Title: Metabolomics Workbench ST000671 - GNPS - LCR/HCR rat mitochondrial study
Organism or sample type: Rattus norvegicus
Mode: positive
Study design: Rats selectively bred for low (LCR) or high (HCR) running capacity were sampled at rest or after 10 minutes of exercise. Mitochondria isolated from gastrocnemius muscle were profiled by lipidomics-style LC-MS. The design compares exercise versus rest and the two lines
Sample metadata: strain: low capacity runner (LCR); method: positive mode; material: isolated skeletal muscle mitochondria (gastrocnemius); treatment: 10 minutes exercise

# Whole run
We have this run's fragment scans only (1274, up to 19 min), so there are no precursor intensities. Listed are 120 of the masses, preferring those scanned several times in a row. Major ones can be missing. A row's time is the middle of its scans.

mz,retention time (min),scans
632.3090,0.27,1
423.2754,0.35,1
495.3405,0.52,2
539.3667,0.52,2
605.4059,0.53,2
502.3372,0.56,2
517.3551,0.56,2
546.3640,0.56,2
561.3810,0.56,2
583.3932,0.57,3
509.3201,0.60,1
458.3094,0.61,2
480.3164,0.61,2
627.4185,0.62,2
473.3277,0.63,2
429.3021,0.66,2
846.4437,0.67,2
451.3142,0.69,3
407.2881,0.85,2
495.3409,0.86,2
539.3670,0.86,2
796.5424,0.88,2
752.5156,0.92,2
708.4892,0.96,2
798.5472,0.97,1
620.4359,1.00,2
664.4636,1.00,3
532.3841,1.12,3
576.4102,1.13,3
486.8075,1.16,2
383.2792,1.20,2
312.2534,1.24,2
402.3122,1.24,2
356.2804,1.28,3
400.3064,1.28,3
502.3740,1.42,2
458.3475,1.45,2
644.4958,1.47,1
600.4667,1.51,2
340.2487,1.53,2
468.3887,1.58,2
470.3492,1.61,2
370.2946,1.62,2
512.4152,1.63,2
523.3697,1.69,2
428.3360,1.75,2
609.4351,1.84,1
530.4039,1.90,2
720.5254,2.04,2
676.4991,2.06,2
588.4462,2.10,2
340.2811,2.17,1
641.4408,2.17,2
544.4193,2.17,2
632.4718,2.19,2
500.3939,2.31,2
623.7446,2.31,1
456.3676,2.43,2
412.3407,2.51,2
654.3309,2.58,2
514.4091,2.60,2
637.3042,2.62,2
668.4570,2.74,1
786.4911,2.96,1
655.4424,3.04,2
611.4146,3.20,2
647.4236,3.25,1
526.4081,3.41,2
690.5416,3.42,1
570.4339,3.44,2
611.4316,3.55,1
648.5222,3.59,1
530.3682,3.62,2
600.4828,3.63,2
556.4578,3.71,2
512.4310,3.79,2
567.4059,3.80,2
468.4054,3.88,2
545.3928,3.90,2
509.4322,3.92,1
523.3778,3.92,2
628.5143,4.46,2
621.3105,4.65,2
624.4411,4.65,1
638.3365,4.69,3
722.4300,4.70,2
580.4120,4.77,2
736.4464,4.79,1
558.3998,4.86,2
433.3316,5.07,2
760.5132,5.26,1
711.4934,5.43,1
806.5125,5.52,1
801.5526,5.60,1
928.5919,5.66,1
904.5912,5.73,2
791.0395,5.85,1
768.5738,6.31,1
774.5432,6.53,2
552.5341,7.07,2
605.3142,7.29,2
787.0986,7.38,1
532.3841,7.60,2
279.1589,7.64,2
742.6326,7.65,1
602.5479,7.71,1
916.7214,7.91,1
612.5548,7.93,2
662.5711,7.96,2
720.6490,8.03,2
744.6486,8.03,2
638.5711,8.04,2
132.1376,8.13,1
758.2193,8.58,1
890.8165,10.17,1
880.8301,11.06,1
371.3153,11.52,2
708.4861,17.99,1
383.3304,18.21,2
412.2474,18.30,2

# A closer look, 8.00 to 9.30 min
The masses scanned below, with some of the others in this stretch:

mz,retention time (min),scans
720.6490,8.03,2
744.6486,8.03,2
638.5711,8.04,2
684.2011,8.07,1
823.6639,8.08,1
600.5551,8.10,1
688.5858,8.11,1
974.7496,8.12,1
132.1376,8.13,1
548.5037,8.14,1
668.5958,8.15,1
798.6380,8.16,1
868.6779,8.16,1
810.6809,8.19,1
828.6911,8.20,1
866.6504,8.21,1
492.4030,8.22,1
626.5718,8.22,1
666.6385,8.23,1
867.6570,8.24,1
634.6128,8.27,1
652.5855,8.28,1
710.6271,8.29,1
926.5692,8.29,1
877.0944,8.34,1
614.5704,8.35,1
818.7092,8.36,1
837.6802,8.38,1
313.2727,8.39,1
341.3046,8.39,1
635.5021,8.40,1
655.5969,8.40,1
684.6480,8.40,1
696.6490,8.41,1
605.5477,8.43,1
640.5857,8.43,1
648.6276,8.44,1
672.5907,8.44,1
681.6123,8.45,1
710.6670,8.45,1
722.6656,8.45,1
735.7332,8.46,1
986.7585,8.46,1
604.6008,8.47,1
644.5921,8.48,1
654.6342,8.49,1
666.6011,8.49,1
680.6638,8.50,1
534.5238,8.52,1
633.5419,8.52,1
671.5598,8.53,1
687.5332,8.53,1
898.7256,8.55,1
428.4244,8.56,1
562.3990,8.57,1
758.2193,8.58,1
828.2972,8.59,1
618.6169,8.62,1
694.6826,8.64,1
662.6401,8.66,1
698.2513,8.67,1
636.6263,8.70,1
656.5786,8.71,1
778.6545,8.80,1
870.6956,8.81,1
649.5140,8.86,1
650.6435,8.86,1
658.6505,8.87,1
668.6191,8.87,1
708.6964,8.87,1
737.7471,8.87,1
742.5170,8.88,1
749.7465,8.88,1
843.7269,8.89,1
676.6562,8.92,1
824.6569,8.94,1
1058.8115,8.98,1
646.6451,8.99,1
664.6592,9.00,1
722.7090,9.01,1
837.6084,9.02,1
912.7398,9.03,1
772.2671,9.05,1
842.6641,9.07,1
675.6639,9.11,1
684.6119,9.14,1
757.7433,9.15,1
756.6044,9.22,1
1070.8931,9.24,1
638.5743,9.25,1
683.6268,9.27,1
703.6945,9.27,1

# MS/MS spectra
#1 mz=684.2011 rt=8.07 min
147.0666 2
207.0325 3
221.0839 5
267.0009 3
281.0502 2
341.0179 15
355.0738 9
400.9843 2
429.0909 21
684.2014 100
Reads as siloxane background ion.

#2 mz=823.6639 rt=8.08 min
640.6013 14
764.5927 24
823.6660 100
Ion C46H93N2NaO6P+, likely [M+Na]+ of C46H93N2O6P; structure open.
Annotated peaks: 764.5927 C43H84NNaO6P+ (C3H9N lost); 823.6660 C46H93N2NaO6P+ precursor

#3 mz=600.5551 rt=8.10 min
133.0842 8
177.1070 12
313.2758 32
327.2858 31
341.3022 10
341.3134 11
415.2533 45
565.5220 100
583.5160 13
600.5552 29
Ion formula C36H74NO5+; adduct and structure open. A better scan would help confirm this.
Annotated peaks: 565.5220 C36H69O4+ (H2O + NH3 lost); 600.5552 C36H74NO5+ precursor

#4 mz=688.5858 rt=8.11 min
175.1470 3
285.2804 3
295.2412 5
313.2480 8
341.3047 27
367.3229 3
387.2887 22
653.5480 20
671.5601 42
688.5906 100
Lipid: DG 18:0_22:5 (C43H74O5, [M+NH4]+).
Annotated peaks: 285.2804 C18H37O2+; 295.2412 C22H31+; 341.3047 C21H41O3+; 387.2887 C25H39O3+; 653.5480 C43H73O4+ (H2O + NH3 lost); 671.5601 C43H75O5+ (NH3 lost); 688.5906 C43H78NO5+ precursor

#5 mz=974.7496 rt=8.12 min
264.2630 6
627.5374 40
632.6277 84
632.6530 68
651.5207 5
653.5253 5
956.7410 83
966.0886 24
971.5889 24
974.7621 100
Ion formula C54H104NO13+; adduct and structure open.

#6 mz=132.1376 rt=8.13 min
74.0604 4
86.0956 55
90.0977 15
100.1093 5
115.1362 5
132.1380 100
Ion formula C7H18NO+; adduct and structure open.
Structure candidates for C7H17NO [M+H]+, most likely first: N-methyl-N-propylpropan-1-amine oxide, CCC[N+](C)([O-])CCC (in silico), p=0.14; N,N-diethylpropan-1-amine oxide, CCC[N+]([O-])(CC)CC (in silico), p=0.03; not listed, p=0.83
Annotated peaks: 74.0604 C3H8NO+ (C4H10 lost); 86.0956 C5H12N+ (C2H6O lost); 132.1380 C7H18NO+ precursor

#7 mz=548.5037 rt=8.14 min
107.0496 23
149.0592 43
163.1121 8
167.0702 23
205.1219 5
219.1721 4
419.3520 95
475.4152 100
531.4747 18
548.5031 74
[M+NH4]+ of C35H62O3; probably Irganox 1076, CCCCCCCCCCCCCCCCCCOC(=O)CCc1cc(C(C)(C)C)c(O)c(C(C)(C)C)c1 or a near isomer. Likely class: Fatty Acyls.
Structure candidates for C35H62O3 [M+NH4]+, most likely first: Irganox 1076, CCCCCCCCCCCCCCCCCCOC(=O)CCc1cc(C(C)(C)C)c(O)c(C(C)(C)C)c1, p=0.45; octadecyl 3-(2,3-ditert-butyl-4-hydroxyphenyl)propanoate, CCCCCCCCCCCCCCCCCCOC(=O)CCc1ccc(O)c(C(C)(C)C)c1C(C)(C)C, p=0.03; not listed, p=0.52
Annotated peaks: 107.0496 C7H7O+; 149.0592 C9H9O2+; 163.1121 C11H15O+; 167.0702 C9H11O3+; 205.1219 C13H17O2+; 419.3520 C27H47O3+ (C8H19N lost); 475.4152 C31H55O3+ (C4H11N lost); 531.4747 C35H63O3+ (NH3 lost); 548.5031 C35H66NO3+ precursor

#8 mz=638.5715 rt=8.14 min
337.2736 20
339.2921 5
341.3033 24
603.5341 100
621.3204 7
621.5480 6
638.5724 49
diacylglycerol; DG 18:0_18:2; C39H72O5; [M+NH4]+.
Annotated peaks: 337.2736 C21H37O3+; 603.5341 C39H71O4+ (H2O + NH3 lost); 621.5480 C39H73O5+ (NH3 lost); 638.5724 C39H76NO5+ precursor

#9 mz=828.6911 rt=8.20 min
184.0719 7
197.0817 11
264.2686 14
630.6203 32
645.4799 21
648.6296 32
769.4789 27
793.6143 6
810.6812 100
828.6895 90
Ion C48H94NO9+, likely [M+H]+ of C48H93NO9; structure open.
Annotated peaks: 197.0817 C10H13O4+; 264.2686 C18H34N+; 630.6203 C42H80NO2+ (C6H14O7 lost); 648.6296 C42H82NO3+ (C6H12O6 lost); 810.6812 C48H92NO8+ (H2O lost); 828.6895 C48H94NO9+ precursor

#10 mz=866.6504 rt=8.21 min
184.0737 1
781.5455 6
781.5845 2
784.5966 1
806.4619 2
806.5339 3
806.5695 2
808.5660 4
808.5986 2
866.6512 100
Elutes with scan 9, and together they fit one molecule, C48H93NO9, as [M+H]+ there and [M+K]+ here. Tentatively the lipid HexCer 42:1;O3 (C48H93NO9, [M+K]+). Another ion of the same compound would help confirm this.
Annotated peaks: 784.5966 C47H85KO6+•; 806.5695 C45H83KO9+•; 808.5660 C44H83KNO9+ (C4H10 lost); 866.6512 C48H93KNO9+ precursor

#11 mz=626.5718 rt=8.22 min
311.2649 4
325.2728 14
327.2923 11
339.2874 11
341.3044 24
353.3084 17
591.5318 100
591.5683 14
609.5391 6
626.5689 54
[M+NH4]+ of DG 35:1, C38H72O5 (rule-based lipid annotation).
Annotated peaks: 325.2728 C20H37O3+; 327.2923 C23H37N+•; 341.3044 C21H41O3+; 591.5318 C38H71O4+ (H2O + NH3 lost); 626.5689 C38H76NO5+ precursor

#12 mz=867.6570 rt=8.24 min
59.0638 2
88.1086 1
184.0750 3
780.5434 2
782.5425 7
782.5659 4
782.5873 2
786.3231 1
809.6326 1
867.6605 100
Tentative composition C49H92N2O8P+.

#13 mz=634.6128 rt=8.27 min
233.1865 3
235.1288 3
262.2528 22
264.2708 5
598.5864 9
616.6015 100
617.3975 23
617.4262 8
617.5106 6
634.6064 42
Neutral losses: H2O to 616.6015. Formula candidates: C41H80NO3+, score 0.95. The first would be C41H79NO3 as [M+H]+. Assuming C41H80NO3+: fragment formulas: 616.6015 C41H78NO2+, 262.2528 C18H32N+.

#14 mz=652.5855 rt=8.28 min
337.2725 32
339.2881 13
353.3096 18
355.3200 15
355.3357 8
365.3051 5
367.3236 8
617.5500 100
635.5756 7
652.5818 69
diacylglycerol; DG 37:2; C40H74O5; [M+NH4]+.
Annotated peaks: 337.2725 C21H37O3+; 339.2881 C21H39O3+; 353.3096 C25H39N+•; 355.3200 C22H43O3+; 355.3357 C26H43+; 365.3051 C23H41O3+; 617.5500 C40H73O4+ (H2O + NH3 lost); 652.5818 C40H78NO5+ precursor

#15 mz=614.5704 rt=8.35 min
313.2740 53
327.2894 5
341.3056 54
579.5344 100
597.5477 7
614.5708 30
diacylglycerol; DG 16:0_18:0; C37H72O5; [M+NH4]+. Branching and the place of the chain on the backbone are not determined.
Annotated peaks: 313.2740 C19H37O3+; 327.2894 C20H39O3+; 341.3056 C21H41O3+; 579.5344 C37H71O4+ (H2O + NH3 lost); 597.5477 C37H73O5+ (NH3 lost); 614.5708 C37H76NO5+ precursor

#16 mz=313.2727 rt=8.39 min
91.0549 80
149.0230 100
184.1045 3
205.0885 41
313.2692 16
Tentative composition C19H37O3+. May be an in-source fragment.

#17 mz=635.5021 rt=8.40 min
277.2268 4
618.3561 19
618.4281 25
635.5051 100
Elutes with scan 15, and the two masses fit one molecule, C37H72O5, as [M+NH4]+ there and [M+K]+ here. The ion is then C37H72KO5+.

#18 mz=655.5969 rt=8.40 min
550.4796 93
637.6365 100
Ion formula C39H79N2O5+; adduct and structure open. Another ion of the same compound would help confirm this.

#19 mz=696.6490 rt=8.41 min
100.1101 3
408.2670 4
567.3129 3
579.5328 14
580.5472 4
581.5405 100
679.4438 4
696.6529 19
Tentative composition C43H86NO5+.
Annotated peaks: 579.5328 C37H71O4+ (C6H15NO lost); 696.6529 C43H86NO5+ precursor

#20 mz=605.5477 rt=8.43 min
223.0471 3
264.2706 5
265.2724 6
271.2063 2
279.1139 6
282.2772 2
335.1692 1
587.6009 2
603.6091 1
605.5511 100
No annotation.

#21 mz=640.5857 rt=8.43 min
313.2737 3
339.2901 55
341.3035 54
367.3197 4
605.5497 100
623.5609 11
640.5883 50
Lipid: DG 18:0_18:1 (C39H74O5, [M+NH4]+). Chain lengths come from the fragments; sn-positions and double-bond positions are open.
Annotated peaks: 339.2901 C21H39O3+; 341.3035 C21H41O3+; 605.5497 C39H73O4+ (H2O + NH3 lost); 623.5609 C39H75O5+ (NH3 lost); 640.5883 C39H78NO5+ precursor

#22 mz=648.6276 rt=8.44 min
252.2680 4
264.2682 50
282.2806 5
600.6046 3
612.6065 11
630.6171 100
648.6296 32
Fragments are those of a ceramide. Mass fits Cer 18:1;O2/24:1, C42H81NO3, as [M+H]+.
Annotated peaks: 264.2682 C18H34N+; 282.2806 C18H36NO+; 612.6065 C42H78NO+ (2 H2O lost); 630.6171 C42H80NO2+ (H2O lost); 648.6296 C42H82NO3+ precursor

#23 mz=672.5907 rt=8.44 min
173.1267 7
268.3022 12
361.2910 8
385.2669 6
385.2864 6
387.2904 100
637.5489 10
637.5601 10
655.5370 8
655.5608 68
Tentative composition C43H78NO4+.

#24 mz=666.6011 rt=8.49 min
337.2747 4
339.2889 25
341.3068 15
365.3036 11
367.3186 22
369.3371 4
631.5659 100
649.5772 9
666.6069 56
diacylglycerol; DG 38:2; C41H76O5; [M+NH4]+.
Annotated peaks: 337.2747 C21H37O3+; 339.2889 C21H39O3+; 341.3068 C21H41O3+; 365.3036 C23H41O3+; 631.5659 C41H75O4+ (H2O + NH3 lost); 649.5772 C41H77O5+ (NH3 lost); 666.6069 C41H80NO5+ precursor

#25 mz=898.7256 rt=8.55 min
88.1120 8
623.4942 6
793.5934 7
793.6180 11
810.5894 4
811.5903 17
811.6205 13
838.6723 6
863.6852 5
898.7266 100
Fragments with one fitting formula: 88.1120 C5H14N+.

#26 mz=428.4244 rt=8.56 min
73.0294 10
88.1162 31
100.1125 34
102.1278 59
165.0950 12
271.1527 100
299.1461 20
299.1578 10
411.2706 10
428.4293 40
Fragments with one fitting formula: 102.1278 C6H16N+, 100.1125 C6H14N+.

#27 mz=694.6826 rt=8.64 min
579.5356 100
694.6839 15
Reads as inorganic or metal-containing ion.

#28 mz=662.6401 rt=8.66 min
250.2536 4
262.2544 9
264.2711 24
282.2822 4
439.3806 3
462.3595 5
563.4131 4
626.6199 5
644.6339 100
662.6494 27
Tentatively the lipid Cer 43:2;O2 (C43H83NO3, [M+H]+).
Annotated peaks: 262.2544 C18H32N+; 644.6339 C43H82NO2+ (H2O lost); 662.6494 C43H84NO3+ precursor

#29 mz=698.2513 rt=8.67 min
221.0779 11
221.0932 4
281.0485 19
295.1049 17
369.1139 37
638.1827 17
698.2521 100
Reads as siloxane background ion. A better scan would help confirm this.

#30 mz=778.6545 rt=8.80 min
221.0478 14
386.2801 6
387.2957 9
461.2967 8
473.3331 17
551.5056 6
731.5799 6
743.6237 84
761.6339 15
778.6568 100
Tentative composition C47H88NO7+. This spectrum alone may not be enough to confirm it.

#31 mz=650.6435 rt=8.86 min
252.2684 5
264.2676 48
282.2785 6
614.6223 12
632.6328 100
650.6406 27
Lipid: Cer 18:1;O2/24:0 (C42H83NO3, [M+H]+).
Annotated peaks: 252.2684 C17H34N+; 264.2676 C18H34N+; 282.2785 C18H36NO+; 614.6223 C42H80NO+ (2 H2O lost); 632.6328 C42H82NO2+ (H2O lost); 650.6406 C42H84NO3+ precursor

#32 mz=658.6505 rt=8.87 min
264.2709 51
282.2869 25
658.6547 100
Tentative composition C44H84NO2+. Another ion of the same compound would help confirm this.

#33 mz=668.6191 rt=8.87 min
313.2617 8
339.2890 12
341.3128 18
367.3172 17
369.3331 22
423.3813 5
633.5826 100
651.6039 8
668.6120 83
Neutral losses: H2O + NH3 to 633.5826. Formula candidates: C41H82NO5+, score 0.47.

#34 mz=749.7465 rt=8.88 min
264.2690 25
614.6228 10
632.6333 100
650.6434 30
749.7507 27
Lipid Cer 48:2;O2 (C48H93NO3, [M+NH4]+); chains and positions are not fixed.
Annotated peaks: 264.2690 C18H34N+; 632.6333 C42H82NO2+ (C6H15NO lost); 650.6434 C42H84NO3+ (C6H13N lost); 749.7507 C48H97N2O3+ precursor

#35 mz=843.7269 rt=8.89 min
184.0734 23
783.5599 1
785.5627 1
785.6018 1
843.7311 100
Ion C49H100N2O6P+, likely [M+H]+ of C49H99N2O6P; structure open. Likely class: Sphingolipids.
Annotated peaks: 184.0734 C5H15NO4P+; 843.7311 C49H100N2O6P+ precursor

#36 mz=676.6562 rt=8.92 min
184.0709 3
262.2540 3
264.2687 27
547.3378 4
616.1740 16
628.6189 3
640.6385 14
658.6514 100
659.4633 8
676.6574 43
Tentatively the lipid Cer 44:2;O2 (C44H85NO3, [M+H]+).
Annotated peaks: 264.2687 C18H34N+; 640.6385 C44H82NO+ (2 H2O lost); 658.6514 C44H84NO2+ (H2O lost); 676.6574 C44H86NO3+ precursor

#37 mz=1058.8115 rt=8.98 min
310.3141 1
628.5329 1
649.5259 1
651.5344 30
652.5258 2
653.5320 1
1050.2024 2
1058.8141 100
Tentative composition C63H113NO9P+.

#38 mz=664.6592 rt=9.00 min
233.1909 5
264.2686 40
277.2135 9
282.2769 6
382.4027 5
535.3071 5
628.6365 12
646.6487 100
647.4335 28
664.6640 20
The fragments point to ceramide: Cer 18:1;O2/25:0, C43H85NO3, [M+H]+. Double-bond positions are not determined.
Annotated peaks: 233.1909 C16H25O+; 264.2686 C18H34N+; 382.4027 C25H52NO+; 628.6365 C43H82NO+ (2 H2O lost); 646.6487 C43H84NO2+ (H2O lost); 664.6640 C43H86NO3+ precursor

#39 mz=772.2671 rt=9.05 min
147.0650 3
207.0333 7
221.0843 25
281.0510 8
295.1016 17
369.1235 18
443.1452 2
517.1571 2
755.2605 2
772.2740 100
Reads as siloxane background ion.

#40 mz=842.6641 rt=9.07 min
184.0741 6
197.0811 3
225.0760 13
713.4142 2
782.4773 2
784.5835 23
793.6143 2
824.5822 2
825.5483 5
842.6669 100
Likely the lipid PC 40:2 (C48H92NO8P, [M+H]+).
Annotated peaks: 184.0741 C5H15NO4P+; 197.0811 C10H13O4+; 225.0760 C11H13O5+; 784.5835 C44H83NO8P+ (C4H10 lost); 793.6143 C47H86O7P+; 842.6669 C48H93NO8P+ precursor

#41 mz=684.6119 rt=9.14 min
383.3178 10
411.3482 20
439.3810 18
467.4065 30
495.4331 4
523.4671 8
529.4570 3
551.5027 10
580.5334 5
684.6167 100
[M+NH4]+ of TG 38:0, C41H78O6 (rule-based lipid annotation).
Annotated peaks: 383.3178 C23H43O4+; 411.3482 C25H47O4+; 439.3810 C27H51O4+; 551.5027 C35H67O4+ (C6H15NO2 lost); 580.5334 C36H70NO4+ (C5H12O2 lost); 684.6167 C41H82NO6+ precursor

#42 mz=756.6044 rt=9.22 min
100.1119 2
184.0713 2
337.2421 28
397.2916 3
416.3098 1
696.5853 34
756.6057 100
Neutral losses: C2H4O2 to 696.5853. Fragments with one fitting formula: 100.1119 C6H14N+.

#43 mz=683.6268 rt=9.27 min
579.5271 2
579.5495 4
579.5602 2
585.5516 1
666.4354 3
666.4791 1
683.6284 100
Reads as inorganic or metal-containing ion.

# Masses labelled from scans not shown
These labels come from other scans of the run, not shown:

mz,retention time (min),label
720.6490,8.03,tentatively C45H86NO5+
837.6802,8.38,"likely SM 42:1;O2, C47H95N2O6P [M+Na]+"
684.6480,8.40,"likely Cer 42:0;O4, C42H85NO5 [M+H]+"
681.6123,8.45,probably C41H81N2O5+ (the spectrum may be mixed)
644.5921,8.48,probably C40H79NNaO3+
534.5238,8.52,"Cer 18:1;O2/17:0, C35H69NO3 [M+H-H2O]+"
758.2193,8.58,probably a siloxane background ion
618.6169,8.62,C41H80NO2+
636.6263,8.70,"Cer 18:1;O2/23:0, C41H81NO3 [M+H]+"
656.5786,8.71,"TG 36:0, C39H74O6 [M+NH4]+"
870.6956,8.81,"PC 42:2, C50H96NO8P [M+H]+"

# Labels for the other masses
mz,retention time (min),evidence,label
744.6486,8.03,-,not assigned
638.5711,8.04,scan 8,"DG 18:0_18:2, C39H72O5 [M+NH4]+"
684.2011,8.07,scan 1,probably a siloxane background ion
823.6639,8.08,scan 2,probably C46H93N2O6P [M+Na]+
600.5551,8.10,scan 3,probably C36H74NO5+
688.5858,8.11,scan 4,"DG 18:0_22:5, C43H74O5 [M+NH4]+"
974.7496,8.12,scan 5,probably C54H104NO13+
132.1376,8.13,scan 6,C7H18NO+
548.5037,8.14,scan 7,"likely Irganox 1076 or an isomer, C35H62O3 [M+NH4]+, usually a lab contaminant"
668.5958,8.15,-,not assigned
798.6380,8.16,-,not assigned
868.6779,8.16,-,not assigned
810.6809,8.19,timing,probably [M+H-H2O]+ of the molecule that gives 828.6911 (C48H93NO9)
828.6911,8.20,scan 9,probably C48H93NO9 [M+H]+
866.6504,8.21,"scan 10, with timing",probably [M+K]+ of the molecule that gives 828.6911 (C48H93NO9)
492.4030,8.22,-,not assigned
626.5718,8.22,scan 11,"DG 35:1, C38H72O5 [M+NH4]+"
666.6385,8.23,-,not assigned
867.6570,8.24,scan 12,tentatively C49H92N2O8P+
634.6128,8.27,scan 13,not assigned
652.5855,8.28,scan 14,"DG 37:2, C40H74O5 [M+NH4]+"
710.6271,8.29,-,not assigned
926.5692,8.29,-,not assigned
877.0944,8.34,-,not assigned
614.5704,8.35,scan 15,"DG 16:0_18:0, C37H72O5 [M+NH4]+"
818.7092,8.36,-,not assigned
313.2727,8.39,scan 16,tentatively C19H37O3+
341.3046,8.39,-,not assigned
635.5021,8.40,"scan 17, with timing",probably [M+K]+ of the molecule that gives 614.5704 (DG 16:0_18:0)
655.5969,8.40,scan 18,probably C39H79N2O5+
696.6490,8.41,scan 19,tentatively C43H86NO5+
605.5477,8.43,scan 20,not assigned
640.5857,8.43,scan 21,"DG 18:0_18:1, C39H74O5 [M+NH4]+"
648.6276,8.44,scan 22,"Cer 18:1;O2/24:1, C42H81NO3 [M+H]+"
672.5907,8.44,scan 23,tentatively C43H78NO4+
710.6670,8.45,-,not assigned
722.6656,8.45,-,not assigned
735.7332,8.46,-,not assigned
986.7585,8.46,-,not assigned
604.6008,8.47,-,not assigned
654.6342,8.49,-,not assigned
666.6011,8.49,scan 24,"DG 38:2, C41H76O5 [M+NH4]+"
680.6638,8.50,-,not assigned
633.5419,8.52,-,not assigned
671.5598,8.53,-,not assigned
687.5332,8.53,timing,probably [M+K]+ of the molecule that gives 666.6011 (DG 38:2)
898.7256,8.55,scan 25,not assigned
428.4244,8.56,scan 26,not assigned
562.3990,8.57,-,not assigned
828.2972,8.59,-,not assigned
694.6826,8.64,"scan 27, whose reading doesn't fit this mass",not assigned
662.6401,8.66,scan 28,"tentatively Cer 43:2;O2, C43H83NO3 [M+H]+"
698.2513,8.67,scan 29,probably a siloxane background ion
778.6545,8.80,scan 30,tentatively C47H88NO7+
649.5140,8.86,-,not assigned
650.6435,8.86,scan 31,"Cer 18:1;O2/24:0, C42H83NO3 [M+H]+"
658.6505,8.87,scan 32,tentatively C44H84NO2+
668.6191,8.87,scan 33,not assigned
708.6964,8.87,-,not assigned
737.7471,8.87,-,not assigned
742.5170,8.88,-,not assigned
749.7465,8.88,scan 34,"Cer 48:2;O2, C48H93NO3 [M+NH4]+"
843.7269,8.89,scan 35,probably C49H99N2O6P [M+H]+
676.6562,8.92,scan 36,"tentatively Cer 44:2;O2, C44H85NO3 [M+H]+"
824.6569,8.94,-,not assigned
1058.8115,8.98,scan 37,tentatively C63H113NO9P+
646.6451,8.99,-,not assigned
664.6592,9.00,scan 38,"Cer 18:1;O2/25:0, C43H85NO3 [M+H]+"
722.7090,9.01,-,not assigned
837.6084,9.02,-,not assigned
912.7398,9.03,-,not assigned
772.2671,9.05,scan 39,probably a siloxane background ion
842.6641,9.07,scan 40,"likely PC 40:2, C48H92NO8P [M+H]+"
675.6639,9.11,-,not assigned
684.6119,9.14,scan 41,"TG 38:0, C41H78O6 [M+NH4]+"
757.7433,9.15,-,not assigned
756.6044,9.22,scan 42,not assigned
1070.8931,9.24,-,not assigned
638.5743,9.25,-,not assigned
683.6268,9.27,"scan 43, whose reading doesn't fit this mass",not assigned
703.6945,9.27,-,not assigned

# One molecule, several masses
- At 8.20 min, 3 masses probably come from one molecule, C48H93NO9: 828.6911 [M+H]+, 866.6504 [M+K]+ and 810.6809 [M+H-H2O]+.
- At 8.35 min, 2 masses probably come from one molecule, DG 16:0_18:0 (C37H72O5): 614.5704 [M+NH4]+ and 635.5021 [M+K]+.
- At 8.49 min, 2 masses probably come from one molecule, DG 38:2 (C41H76O5): 666.6011 [M+NH4]+ and 687.5332 [M+K]+.